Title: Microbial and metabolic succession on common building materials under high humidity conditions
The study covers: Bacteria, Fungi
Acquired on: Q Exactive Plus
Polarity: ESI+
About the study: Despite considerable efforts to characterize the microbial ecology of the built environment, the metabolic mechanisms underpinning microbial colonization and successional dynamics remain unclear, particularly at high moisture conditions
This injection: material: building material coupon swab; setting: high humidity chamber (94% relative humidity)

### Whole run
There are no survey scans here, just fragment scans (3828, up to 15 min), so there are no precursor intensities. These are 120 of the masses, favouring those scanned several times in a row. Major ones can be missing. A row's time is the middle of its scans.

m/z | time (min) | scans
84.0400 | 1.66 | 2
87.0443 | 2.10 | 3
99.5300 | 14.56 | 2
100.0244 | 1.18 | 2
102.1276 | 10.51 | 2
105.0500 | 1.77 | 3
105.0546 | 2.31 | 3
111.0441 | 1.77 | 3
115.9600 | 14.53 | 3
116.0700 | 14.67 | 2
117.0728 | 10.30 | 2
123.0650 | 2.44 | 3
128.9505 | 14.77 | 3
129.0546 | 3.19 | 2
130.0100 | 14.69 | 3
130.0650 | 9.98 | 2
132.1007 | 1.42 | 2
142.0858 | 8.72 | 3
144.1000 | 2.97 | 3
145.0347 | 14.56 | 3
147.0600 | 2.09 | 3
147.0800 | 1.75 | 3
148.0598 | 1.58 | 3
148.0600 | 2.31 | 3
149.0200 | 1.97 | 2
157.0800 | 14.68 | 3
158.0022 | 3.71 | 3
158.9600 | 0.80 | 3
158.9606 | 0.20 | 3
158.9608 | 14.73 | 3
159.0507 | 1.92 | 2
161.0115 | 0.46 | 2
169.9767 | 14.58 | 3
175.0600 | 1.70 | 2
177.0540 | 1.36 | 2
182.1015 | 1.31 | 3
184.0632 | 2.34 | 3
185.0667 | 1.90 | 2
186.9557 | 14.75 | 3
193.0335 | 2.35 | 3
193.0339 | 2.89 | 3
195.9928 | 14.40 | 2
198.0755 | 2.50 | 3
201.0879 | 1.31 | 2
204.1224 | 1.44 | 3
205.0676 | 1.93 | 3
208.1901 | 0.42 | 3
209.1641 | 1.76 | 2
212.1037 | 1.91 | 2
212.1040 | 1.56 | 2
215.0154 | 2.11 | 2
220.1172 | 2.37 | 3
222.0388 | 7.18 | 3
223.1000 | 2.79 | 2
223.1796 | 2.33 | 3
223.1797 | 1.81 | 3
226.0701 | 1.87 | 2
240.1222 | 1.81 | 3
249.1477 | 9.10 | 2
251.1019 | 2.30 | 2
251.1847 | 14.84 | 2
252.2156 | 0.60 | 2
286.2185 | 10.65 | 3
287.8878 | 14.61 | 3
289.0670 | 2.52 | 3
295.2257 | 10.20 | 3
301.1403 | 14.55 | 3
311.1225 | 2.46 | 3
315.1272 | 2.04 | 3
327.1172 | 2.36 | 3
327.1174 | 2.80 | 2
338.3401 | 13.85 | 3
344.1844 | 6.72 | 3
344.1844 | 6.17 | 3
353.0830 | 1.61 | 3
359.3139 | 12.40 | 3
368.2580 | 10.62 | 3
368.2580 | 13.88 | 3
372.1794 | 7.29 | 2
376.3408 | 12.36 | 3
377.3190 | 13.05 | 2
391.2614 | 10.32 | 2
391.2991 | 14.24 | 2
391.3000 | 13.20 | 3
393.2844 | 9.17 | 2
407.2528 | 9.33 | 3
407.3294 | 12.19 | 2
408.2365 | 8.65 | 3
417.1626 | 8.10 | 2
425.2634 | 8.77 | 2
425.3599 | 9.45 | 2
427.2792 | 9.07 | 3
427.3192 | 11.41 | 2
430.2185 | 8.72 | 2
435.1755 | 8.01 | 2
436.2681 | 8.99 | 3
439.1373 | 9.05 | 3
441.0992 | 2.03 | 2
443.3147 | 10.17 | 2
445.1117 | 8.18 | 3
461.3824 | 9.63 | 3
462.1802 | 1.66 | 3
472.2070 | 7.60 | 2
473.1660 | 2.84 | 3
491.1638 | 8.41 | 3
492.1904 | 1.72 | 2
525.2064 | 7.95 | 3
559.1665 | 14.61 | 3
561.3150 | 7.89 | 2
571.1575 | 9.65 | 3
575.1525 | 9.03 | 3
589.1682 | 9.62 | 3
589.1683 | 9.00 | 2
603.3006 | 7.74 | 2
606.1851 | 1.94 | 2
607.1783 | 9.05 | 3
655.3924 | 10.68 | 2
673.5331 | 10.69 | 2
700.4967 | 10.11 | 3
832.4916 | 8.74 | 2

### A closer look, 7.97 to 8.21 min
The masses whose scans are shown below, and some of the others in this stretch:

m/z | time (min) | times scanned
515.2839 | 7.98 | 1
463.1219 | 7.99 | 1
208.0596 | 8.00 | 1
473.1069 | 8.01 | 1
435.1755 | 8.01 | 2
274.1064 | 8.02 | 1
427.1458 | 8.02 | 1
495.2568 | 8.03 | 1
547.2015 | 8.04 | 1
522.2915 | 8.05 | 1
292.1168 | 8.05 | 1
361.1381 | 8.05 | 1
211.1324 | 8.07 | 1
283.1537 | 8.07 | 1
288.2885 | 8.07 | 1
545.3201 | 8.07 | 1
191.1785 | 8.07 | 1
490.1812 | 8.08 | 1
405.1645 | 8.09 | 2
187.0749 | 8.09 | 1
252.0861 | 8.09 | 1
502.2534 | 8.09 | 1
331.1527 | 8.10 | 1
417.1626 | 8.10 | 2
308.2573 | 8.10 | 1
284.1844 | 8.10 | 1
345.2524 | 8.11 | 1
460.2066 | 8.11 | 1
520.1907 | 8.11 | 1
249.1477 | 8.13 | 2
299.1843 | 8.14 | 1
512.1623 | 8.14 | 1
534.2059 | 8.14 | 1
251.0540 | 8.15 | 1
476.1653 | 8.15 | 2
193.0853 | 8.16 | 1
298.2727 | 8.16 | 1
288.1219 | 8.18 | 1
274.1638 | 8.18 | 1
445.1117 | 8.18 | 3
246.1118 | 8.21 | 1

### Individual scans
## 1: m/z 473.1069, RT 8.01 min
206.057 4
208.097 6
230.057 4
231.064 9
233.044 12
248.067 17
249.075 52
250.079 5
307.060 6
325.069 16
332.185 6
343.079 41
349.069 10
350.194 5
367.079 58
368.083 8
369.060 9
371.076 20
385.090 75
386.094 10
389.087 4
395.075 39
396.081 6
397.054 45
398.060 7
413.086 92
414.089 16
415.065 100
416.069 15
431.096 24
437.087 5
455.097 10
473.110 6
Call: The ion is C23H21O11+.
Fragment ions:
m/z 473.110 precursor
m/z 455.097 C23H19O10+ (loss of H2O)
m/z 437.087 C23H17O9+ (loss of 2 H2O)
m/z 431.096 C21H19O10+ (loss of C2H2O)
m/z 415.065 C20H15O10+ (loss of C3H6O)
m/z 413.086 C21H17O9+ (loss of C2H4O2)
m/z 397.054 C20H13O9+ (loss of C3H8O2)
m/z 395.075 C21H15O8+ (loss of C2H6O3)
m/z 389.087 C19H17O9+ (loss of C4H4O2)
m/z 385.090 C20H17O8+ (loss of C3H4O3)
m/z 371.076 C19H15O8+
m/z 369.060 C19H13O8+
m/z 367.079 C20H15O7+
m/z 349.069 C20H13O6+
m/z 343.079 C18H15O7+
m/z 325.069 C18H13O6+
m/z 307.060 C18H11O5+
m/z 249.075 C13H13O5+
m/z 248.067 C13H12O5+•
m/z 233.044 C12H9O5+
m/z 231.064 C13H11O4+

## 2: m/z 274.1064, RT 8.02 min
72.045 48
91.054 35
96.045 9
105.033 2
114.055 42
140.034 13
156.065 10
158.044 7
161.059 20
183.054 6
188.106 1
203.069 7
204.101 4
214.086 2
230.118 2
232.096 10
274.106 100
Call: The ion is C15H16NO4+.
Fragment ions:
m/z 274.106 precursor
m/z 232.096 C13H14NO3+ (loss of C2H2O)
m/z 214.086 C13H12NO2+ (loss of C2H4O2)
m/z 204.101 C12H14NO2+ (loss of C3H2O2)
m/z 203.069 C12H11O3+ (loss of C3H5NO)
m/z 161.059 C10H9O2+
m/z 158.044 C6H8NO4+
m/z 156.065 C7H10NO3+
m/z 140.034 C6H6NO3+
m/z 114.055 C5H8NO2+
m/z 105.033 C7H5O+
m/z 96.045 C5H6NO+
m/z 91.054 C7H7+
m/z 72.045 C3H6NO+

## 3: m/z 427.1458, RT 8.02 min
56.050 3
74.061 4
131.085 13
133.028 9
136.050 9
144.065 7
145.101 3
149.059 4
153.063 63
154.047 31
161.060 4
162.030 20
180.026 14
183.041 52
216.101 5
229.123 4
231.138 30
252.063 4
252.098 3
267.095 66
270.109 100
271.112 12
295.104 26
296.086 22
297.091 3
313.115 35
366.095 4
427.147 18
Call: Losses from the precursor: C5H8O4 to 295.104. Low-mass fragments fit 144.065 C6H10NO3+, 131.085 C10H11+.

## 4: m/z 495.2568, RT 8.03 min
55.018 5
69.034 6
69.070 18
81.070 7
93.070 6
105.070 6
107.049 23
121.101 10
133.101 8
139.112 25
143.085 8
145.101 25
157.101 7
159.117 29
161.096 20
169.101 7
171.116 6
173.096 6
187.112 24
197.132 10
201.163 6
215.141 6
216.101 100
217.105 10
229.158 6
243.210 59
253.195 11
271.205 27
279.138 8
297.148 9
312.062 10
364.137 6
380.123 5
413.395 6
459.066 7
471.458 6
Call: Low-mass fragments fit 171.116 C13H15+, 169.101 C13H13+, 159.117 C12H15+, 157.101 C12H13+, 145.101 C11H13+, 143.085 C11H11+, 139.112 C9H15O+, 133.101 C10H13+, 121.101 C9H13+, 107.049 C7H7O+, 105.070 C8H9+, 93.070 C7H9+, 81.070 C6H9+, 69.070 C5H9+, 69.034 C4H5O+, 55.018 C3H3O+.

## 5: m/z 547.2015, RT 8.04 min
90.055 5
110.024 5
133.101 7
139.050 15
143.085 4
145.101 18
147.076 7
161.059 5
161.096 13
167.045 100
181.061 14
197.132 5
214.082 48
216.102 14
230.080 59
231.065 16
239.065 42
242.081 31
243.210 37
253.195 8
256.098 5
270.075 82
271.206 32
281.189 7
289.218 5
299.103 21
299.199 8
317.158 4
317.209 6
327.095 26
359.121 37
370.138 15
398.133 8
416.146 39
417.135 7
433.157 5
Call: Low-mass fragments fit 147.076 C5H11N2O3+, 145.101 C11H13+, 139.050 C6H7N2O2+, 133.101 C10H13+.

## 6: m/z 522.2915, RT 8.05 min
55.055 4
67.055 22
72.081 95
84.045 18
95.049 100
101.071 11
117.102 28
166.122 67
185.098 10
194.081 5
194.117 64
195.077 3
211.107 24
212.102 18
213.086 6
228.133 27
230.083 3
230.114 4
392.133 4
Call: Low-mass fragments fit 117.102 C5H13N2O+, 101.071 C4H9N2O+, 95.049 C6H7O+, 84.045 C4H6NO+, 72.081 C4H10N+, 67.055 C5H7+. Commonly read as 84.045 (glutamate or glutamine fragment), though other structures fit.

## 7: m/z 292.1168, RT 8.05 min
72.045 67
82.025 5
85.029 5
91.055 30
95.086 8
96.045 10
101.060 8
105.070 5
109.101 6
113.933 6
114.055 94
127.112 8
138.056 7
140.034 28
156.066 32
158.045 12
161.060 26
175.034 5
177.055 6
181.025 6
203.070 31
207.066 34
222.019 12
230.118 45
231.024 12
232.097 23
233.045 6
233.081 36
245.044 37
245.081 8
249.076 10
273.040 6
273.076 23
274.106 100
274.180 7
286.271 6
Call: Ion C15H18NO5+, likely [M+H]+ of C15H17NO5; structure open.
Fragment ions:
m/z 274.106 C15H16NO4+ (loss of H2O)
m/z 249.076 C13H13O5+ (loss of C2H5N)
m/z 245.081 C14H13O4+ (loss of CH5NO)
m/z 233.081 C13H13O4+ (loss of C2H5NO)
m/z 233.045 C12H9O5+ (loss of C3H9N)
m/z 232.097 C13H14NO3+ (loss of C2H4O2)
m/z 230.118 C14H16NO2+ (loss of CH2O3)
m/z 207.066 C11H11O4+ (loss of C4H7NO)
m/z 203.070 C12H11O3+ (loss of C3H7NO2)
m/z 177.055 C10H9O3+
m/z 161.060 C10H9O2+
m/z 158.045 C6H8NO4+
m/z 156.066 C7H10NO3+
m/z 140.034 C6H6NO3+
m/z 114.055 C5H8NO2+
m/z 109.101 C8H13+
m/z 105.070 C8H9+
m/z 101.060 C5H9O2+
m/z 96.045 C5H6NO+
m/z 95.086 C7H11+
m/z 91.055 C7H7+
m/z 85.029 C4H5O2+
m/z 72.045 C3H6NO+

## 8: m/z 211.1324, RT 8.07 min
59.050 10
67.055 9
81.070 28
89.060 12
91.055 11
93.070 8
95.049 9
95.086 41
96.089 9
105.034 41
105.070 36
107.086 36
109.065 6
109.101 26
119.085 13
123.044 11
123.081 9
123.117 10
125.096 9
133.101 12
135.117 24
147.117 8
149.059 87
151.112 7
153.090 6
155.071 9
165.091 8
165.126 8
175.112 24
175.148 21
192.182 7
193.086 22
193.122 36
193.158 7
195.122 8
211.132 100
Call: The ion is C12H19O3+.
Fragment ions:
m/z 211.132 precursor
m/z 193.122 C12H17O2+ (loss of H2O)
m/z 175.112 C12H15O+ (loss of 2 H2O)
m/z 165.091 C10H13O2+ (loss of C2H6O)
m/z 155.071 C8H11O3+ (loss of C4H8)
m/z 153.090 C9H13O2+ (loss of C3H6O)
m/z 151.112 C10H15O+ (loss of C2H4O2)
m/z 149.059 C9H9O2+
m/z 147.117 C11H15+ (loss of CH2O2 + H2O)
m/z 135.117 C10H15+ (loss of C2H4O3)
m/z 133.101 C10H13+ (loss of C2H6O3)
m/z 125.096 C8H13O+ (loss of C4H6O2)
m/z 123.117 C9H15+ (loss of C3H4O3)
m/z 123.081 C8H11O+ (loss of C4H8O2)
m/z 123.044 C7H7O2+ (loss of C5H12O)
m/z 119.085 C9H11+ (loss of C3H8O3)
m/z 109.101 C8H13+
m/z 109.065 C7H9O+
m/z 107.086 C8H11+
m/z 105.070 C8H9+
m/z 105.034 C7H5O+
m/z 95.086 C7H11+
m/z 95.049 C6H7O+
m/z 93.070 C7H9+
m/z 91.055 C7H7+
m/z 81.070 C6H9+
m/z 67.055 C5H7+
m/z 59.050 C3H7O+

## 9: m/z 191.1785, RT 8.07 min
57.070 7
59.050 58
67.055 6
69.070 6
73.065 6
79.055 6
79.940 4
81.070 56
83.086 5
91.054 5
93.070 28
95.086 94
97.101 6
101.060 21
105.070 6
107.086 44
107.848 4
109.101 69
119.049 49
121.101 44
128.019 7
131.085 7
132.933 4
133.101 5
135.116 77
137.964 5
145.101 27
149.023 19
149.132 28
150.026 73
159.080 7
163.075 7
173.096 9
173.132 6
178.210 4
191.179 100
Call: The ion is C14H23+.
Fragment ions:
m/z 191.179 precursor
m/z 149.132 C11H17+ (loss of C3H6)
m/z 135.116 C10H15+ (loss of C4H8)
m/z 133.101 C10H13+ (loss of C4H10)
m/z 121.101 C9H13+ (loss of C5H10)
m/z 109.101 C8H13+ (loss of C6H10)
m/z 107.086 C8H11+ (loss of C6H12)
m/z 105.070 C8H9+ (loss of C6H14)
m/z 97.101 C7H13+ (loss of C7H10)
m/z 95.086 C7H11+ (loss of C7H12)
m/z 93.070 C7H9+ (loss of C7H14)
m/z 91.054 C7H7+
m/z 83.086 C6H11+
m/z 81.070 C6H9+
m/z 79.055 C6H7+
m/z 69.070 C5H9+
m/z 67.055 C5H7+
m/z 57.070 C4H9+

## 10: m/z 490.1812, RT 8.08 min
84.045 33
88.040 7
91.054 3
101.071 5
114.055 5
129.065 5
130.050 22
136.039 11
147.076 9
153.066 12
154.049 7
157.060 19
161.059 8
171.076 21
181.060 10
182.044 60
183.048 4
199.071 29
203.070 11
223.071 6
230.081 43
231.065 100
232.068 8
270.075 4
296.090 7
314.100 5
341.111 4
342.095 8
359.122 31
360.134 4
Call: Low-mass fragments fit 171.076 C7H11N2O3+, 157.060 C6H9N2O3+, 147.076 C5H11N2O3+, 130.050 C5H8NO3+, 88.040 C3H6NO2+, 84.045 C4H6NO+. Commonly read as 84.045 (glutamate or glutamine fragment), though other structures fit.

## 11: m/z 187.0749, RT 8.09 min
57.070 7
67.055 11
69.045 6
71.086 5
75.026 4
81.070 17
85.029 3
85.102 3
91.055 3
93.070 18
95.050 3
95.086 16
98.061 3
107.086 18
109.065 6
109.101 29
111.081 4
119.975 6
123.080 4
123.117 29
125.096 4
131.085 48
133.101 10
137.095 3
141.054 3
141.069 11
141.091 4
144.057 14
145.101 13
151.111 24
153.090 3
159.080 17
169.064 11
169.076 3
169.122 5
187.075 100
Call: The ion is C12H11O2+.

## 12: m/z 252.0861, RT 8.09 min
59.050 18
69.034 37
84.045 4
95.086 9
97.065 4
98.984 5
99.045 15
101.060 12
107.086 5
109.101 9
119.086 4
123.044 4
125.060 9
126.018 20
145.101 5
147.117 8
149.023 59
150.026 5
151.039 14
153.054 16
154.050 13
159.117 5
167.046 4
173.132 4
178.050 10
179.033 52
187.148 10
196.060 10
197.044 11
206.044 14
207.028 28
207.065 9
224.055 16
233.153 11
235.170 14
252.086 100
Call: Best ion formula, uncertain: C12H14NO5+.
Fragment ions:
m/z 252.086 precursor
m/z 224.055 C10H10NO5+ (loss of C2H4)
m/z 207.065 C11H11O4+ (loss of CH3NO)
m/z 207.028 C10H7O5+ (loss of C2H7N)
m/z 206.044 C10H8NO4+ (loss of C2H6O)
m/z 197.044 C9H9O5+ (loss of C3H5N)
m/z 196.060 C9H10NO4+ (loss of C3H4O)
m/z 179.033 C9H7O4+ (loss of C3H7NO)
m/z 178.050 C9H8NO3+ (loss of C3H6O2)
m/z 154.050 C7H8NO3+ (loss of C5H6O2)
m/z 153.054 C8H9O3+ (loss of C4H5NO2)
m/z 151.039 C8H7O3+
m/z 149.023 C8H5O3+
m/z 145.101 C11H13+
m/z 126.018 C5H4NO3+
m/z 125.060 C7H9O2+
m/z 123.044 C7H7O2+
m/z 119.086 C9H11+
m/z 107.086 C8H11+
m/z 101.060 C5H9O2+
m/z 99.045 C5H7O2+
m/z 97.065 C6H9O+
m/z 95.086 C7H11+
m/z 84.045 C4H6NO+
m/z 69.034 C4H5O+
m/z 59.050 C3H7O+

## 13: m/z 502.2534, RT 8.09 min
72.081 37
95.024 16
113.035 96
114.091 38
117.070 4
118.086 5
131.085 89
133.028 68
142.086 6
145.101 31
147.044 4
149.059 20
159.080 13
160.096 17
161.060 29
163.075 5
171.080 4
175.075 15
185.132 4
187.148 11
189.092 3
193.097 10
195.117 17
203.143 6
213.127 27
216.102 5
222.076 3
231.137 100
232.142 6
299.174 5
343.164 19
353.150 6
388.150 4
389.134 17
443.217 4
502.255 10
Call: Candidate ion formulas, none certain: C26H36N3O7+, score 0.18. Low-mass fragments fit 145.101 C11H13+, 142.086 C7H12NO2+, 131.085 C10H11+, 113.035 C4H5N2O2+, 95.024 C4H3N2O+, 72.081 C4H10N+.

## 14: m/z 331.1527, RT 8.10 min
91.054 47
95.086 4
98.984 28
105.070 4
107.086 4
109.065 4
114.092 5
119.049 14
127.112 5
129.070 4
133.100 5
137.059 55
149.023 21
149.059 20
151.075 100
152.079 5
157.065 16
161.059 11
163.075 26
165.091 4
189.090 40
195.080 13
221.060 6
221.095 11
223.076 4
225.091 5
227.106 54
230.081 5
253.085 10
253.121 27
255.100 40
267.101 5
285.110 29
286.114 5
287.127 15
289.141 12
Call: Ion C19H23O5+, likely [M+H]+ of C19H22O5; structure open.
Fragment ions:
m/z 287.127 C17H19O4+ (loss of C2H4O)
m/z 267.101 C17H15O3+
m/z 255.100 C16H15O3+ (loss of C3H8O2)
m/z 253.121 C17H17O2+ (loss of C2H6O3)
m/z 253.085 C16H13O3+
m/z 227.106 C15H15O2+
m/z 225.091 C15H13O2+
m/z 221.095 C16H13O+
m/z 195.080 C14H11O+
m/z 189.090 C12H13O2+
m/z 165.091 C10H13O2+
m/z 163.075 C10H11O2+
m/z 161.059 C10H9O2+
m/z 157.065 C11H9O+
m/z 151.075 C9H11O2+
m/z 149.059 C9H9O2+
m/z 149.023 C8H5O3+
m/z 137.059 C8H9O2+
m/z 133.100 C10H13+
m/z 129.070 C10H9+
m/z 127.112 C8H15O+
m/z 119.049 C8H7O+
m/z 109.065 C7H9O+
m/z 107.086 C8H11+
m/z 105.070 C8H9+
m/z 95.086 C7H11+
m/z 91.054 C7H7+

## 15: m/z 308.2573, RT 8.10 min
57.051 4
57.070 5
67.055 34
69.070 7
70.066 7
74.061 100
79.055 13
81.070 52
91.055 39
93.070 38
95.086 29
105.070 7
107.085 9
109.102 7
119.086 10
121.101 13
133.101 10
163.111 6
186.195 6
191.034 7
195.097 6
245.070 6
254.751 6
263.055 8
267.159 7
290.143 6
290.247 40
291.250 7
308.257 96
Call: Ion C19H34NO2+, likely [M+H]+ of C19H33NO2; structure open.
Fragment ions:
m/z 308.257 precursor
m/z 290.247 C19H32NO+ (loss of H2O)
m/z 163.111 C11H15O+
m/z 133.101 C10H13+
m/z 121.101 C9H13+
m/z 119.086 C9H11+
m/z 109.102 C8H13+
m/z 107.085 C8H11+
m/z 105.070 C8H9+
m/z 95.086 C7H11+
m/z 93.070 C7H9+
m/z 91.055 C7H7+
m/z 81.070 C6H9+
m/z 79.055 C6H7+
m/z 74.061 C3H8NO+
m/z 70.066 C4H8N+
m/z 69.070 C5H9+
m/z 67.055 C5H7+
m/z 57.070 C4H9+

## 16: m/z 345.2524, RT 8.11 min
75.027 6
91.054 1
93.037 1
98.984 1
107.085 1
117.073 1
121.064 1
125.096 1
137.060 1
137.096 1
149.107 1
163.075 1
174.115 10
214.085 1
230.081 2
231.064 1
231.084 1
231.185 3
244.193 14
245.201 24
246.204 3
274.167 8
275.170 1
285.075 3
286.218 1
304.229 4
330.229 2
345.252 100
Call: Ion C21H33N2O2+, likely [M+H]+ of C21H32N2O2; structure open.
Fragment ions:
m/z 345.252 precursor
m/z 330.229 C20H30N2O2+•
m/z 274.167 C16H22N2O2+•
m/z 245.201 C16H25N2+
m/z 244.193 C16H24N2+•
m/z 231.185 C15H23N2+
m/z 174.115 C11H14N2+•
m/z 149.107 C9H13N2+
m/z 137.096 C9H13O+
m/z 137.060 C8H9O2+
m/z 125.096 C8H13O+

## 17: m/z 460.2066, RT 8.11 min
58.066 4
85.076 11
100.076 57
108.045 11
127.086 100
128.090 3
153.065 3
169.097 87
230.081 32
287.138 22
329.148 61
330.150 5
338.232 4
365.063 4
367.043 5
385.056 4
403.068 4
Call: Candidate ion formulas, none certain: C23H30N3O7+, score 0.48. Low-mass fragments fit 127.086 C6H11N2O+, 108.045 C6H6NO+, 100.076 C5H10NO+, 85.076 C4H9N2+.

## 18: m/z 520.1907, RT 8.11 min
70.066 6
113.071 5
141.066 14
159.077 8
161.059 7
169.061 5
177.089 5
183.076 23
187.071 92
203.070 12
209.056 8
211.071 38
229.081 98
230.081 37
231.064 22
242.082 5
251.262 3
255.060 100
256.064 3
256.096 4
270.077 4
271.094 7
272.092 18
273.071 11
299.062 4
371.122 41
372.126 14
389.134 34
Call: Candidate ion formulas, none certain: C24H30N3O10+, score 0.11. Low-mass fragments fit 159.077 C6H11N2O3+, 141.066 C6H9N2O2+, 70.066 C4H8N+.

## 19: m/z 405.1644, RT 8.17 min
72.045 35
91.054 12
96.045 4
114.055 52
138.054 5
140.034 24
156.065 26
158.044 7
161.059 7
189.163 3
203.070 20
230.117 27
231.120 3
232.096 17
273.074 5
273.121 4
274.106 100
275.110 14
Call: Candidate ion formulas, none certain: C20H25N2O7+, score 0.74. The first would be C20H24N2O7 as [M+H]+. If C20H25N2O7+: fragment formulas: 274.106 C15H16NO4+, 273.074 C15H13O5+, 232.096 C13H14NO3+, 230.117 C14H16NO2+, 203.070 C12H11O3+, 161.059 C10H9O2+, 158.044 C6H8NO4+, 156.065 C7H10NO3+, 140.034 C6H6NO3+, 138.054 C7H8NO2+, 114.055 C5H8NO2+, 96.045 C5H6NO+, 91.054 C7H7+, 72.045 C3H6NO+.

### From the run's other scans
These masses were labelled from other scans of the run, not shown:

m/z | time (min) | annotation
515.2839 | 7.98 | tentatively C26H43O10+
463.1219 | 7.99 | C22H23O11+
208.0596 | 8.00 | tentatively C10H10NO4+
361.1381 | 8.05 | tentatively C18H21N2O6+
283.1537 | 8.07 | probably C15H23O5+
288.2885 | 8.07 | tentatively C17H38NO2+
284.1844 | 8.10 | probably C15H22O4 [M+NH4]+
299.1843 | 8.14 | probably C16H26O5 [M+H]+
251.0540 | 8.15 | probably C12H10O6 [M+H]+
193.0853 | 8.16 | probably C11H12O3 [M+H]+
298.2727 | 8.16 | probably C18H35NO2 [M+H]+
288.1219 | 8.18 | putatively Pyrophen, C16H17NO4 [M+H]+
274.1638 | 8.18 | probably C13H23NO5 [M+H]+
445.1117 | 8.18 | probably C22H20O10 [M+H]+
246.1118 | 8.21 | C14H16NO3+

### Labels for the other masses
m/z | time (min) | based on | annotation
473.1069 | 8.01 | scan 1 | C23H21O11+
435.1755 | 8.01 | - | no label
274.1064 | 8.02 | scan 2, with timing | probably [M+H-H2O]+ of the molecule that gives 292.1168 (C15H17NO5)
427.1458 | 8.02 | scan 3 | no label
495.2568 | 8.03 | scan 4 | no label
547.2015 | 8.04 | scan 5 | no label
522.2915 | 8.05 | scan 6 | no label
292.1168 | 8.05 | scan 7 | probably C15H17NO5 [M+H]+
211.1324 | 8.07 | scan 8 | C12H19O3+
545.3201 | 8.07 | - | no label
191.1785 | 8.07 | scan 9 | C14H23+
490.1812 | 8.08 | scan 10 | no label
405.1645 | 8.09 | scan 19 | no label
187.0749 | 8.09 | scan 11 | probably C12H11O2+
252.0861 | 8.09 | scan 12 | tentatively C12H14NO5+
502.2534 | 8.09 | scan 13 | no label
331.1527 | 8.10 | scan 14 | probably C19H22O5 [M+H]+
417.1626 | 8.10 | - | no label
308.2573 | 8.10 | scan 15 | probably C19H33NO2 [M+H]+
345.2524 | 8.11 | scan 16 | probably C21H32N2O2 [M+H]+
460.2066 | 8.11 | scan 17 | no label
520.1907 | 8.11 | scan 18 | no label
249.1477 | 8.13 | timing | probably [M+H-H2O]+ of the molecule that gives 284.1844 (C15H22O4)
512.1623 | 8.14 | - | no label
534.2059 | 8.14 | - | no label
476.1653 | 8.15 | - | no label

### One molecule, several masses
- At 8.05 min, 2 masses probably come from one molecule, C15H17NO5: 292.1168 [M+H]+ and 274.1064 [M+H-H2O]+.
- At 8.10 min, 2 masses probably come from one molecule, C15H22O4: 284.1844 [M+NH4]+ and 249.1477 [M+H-H2O]+.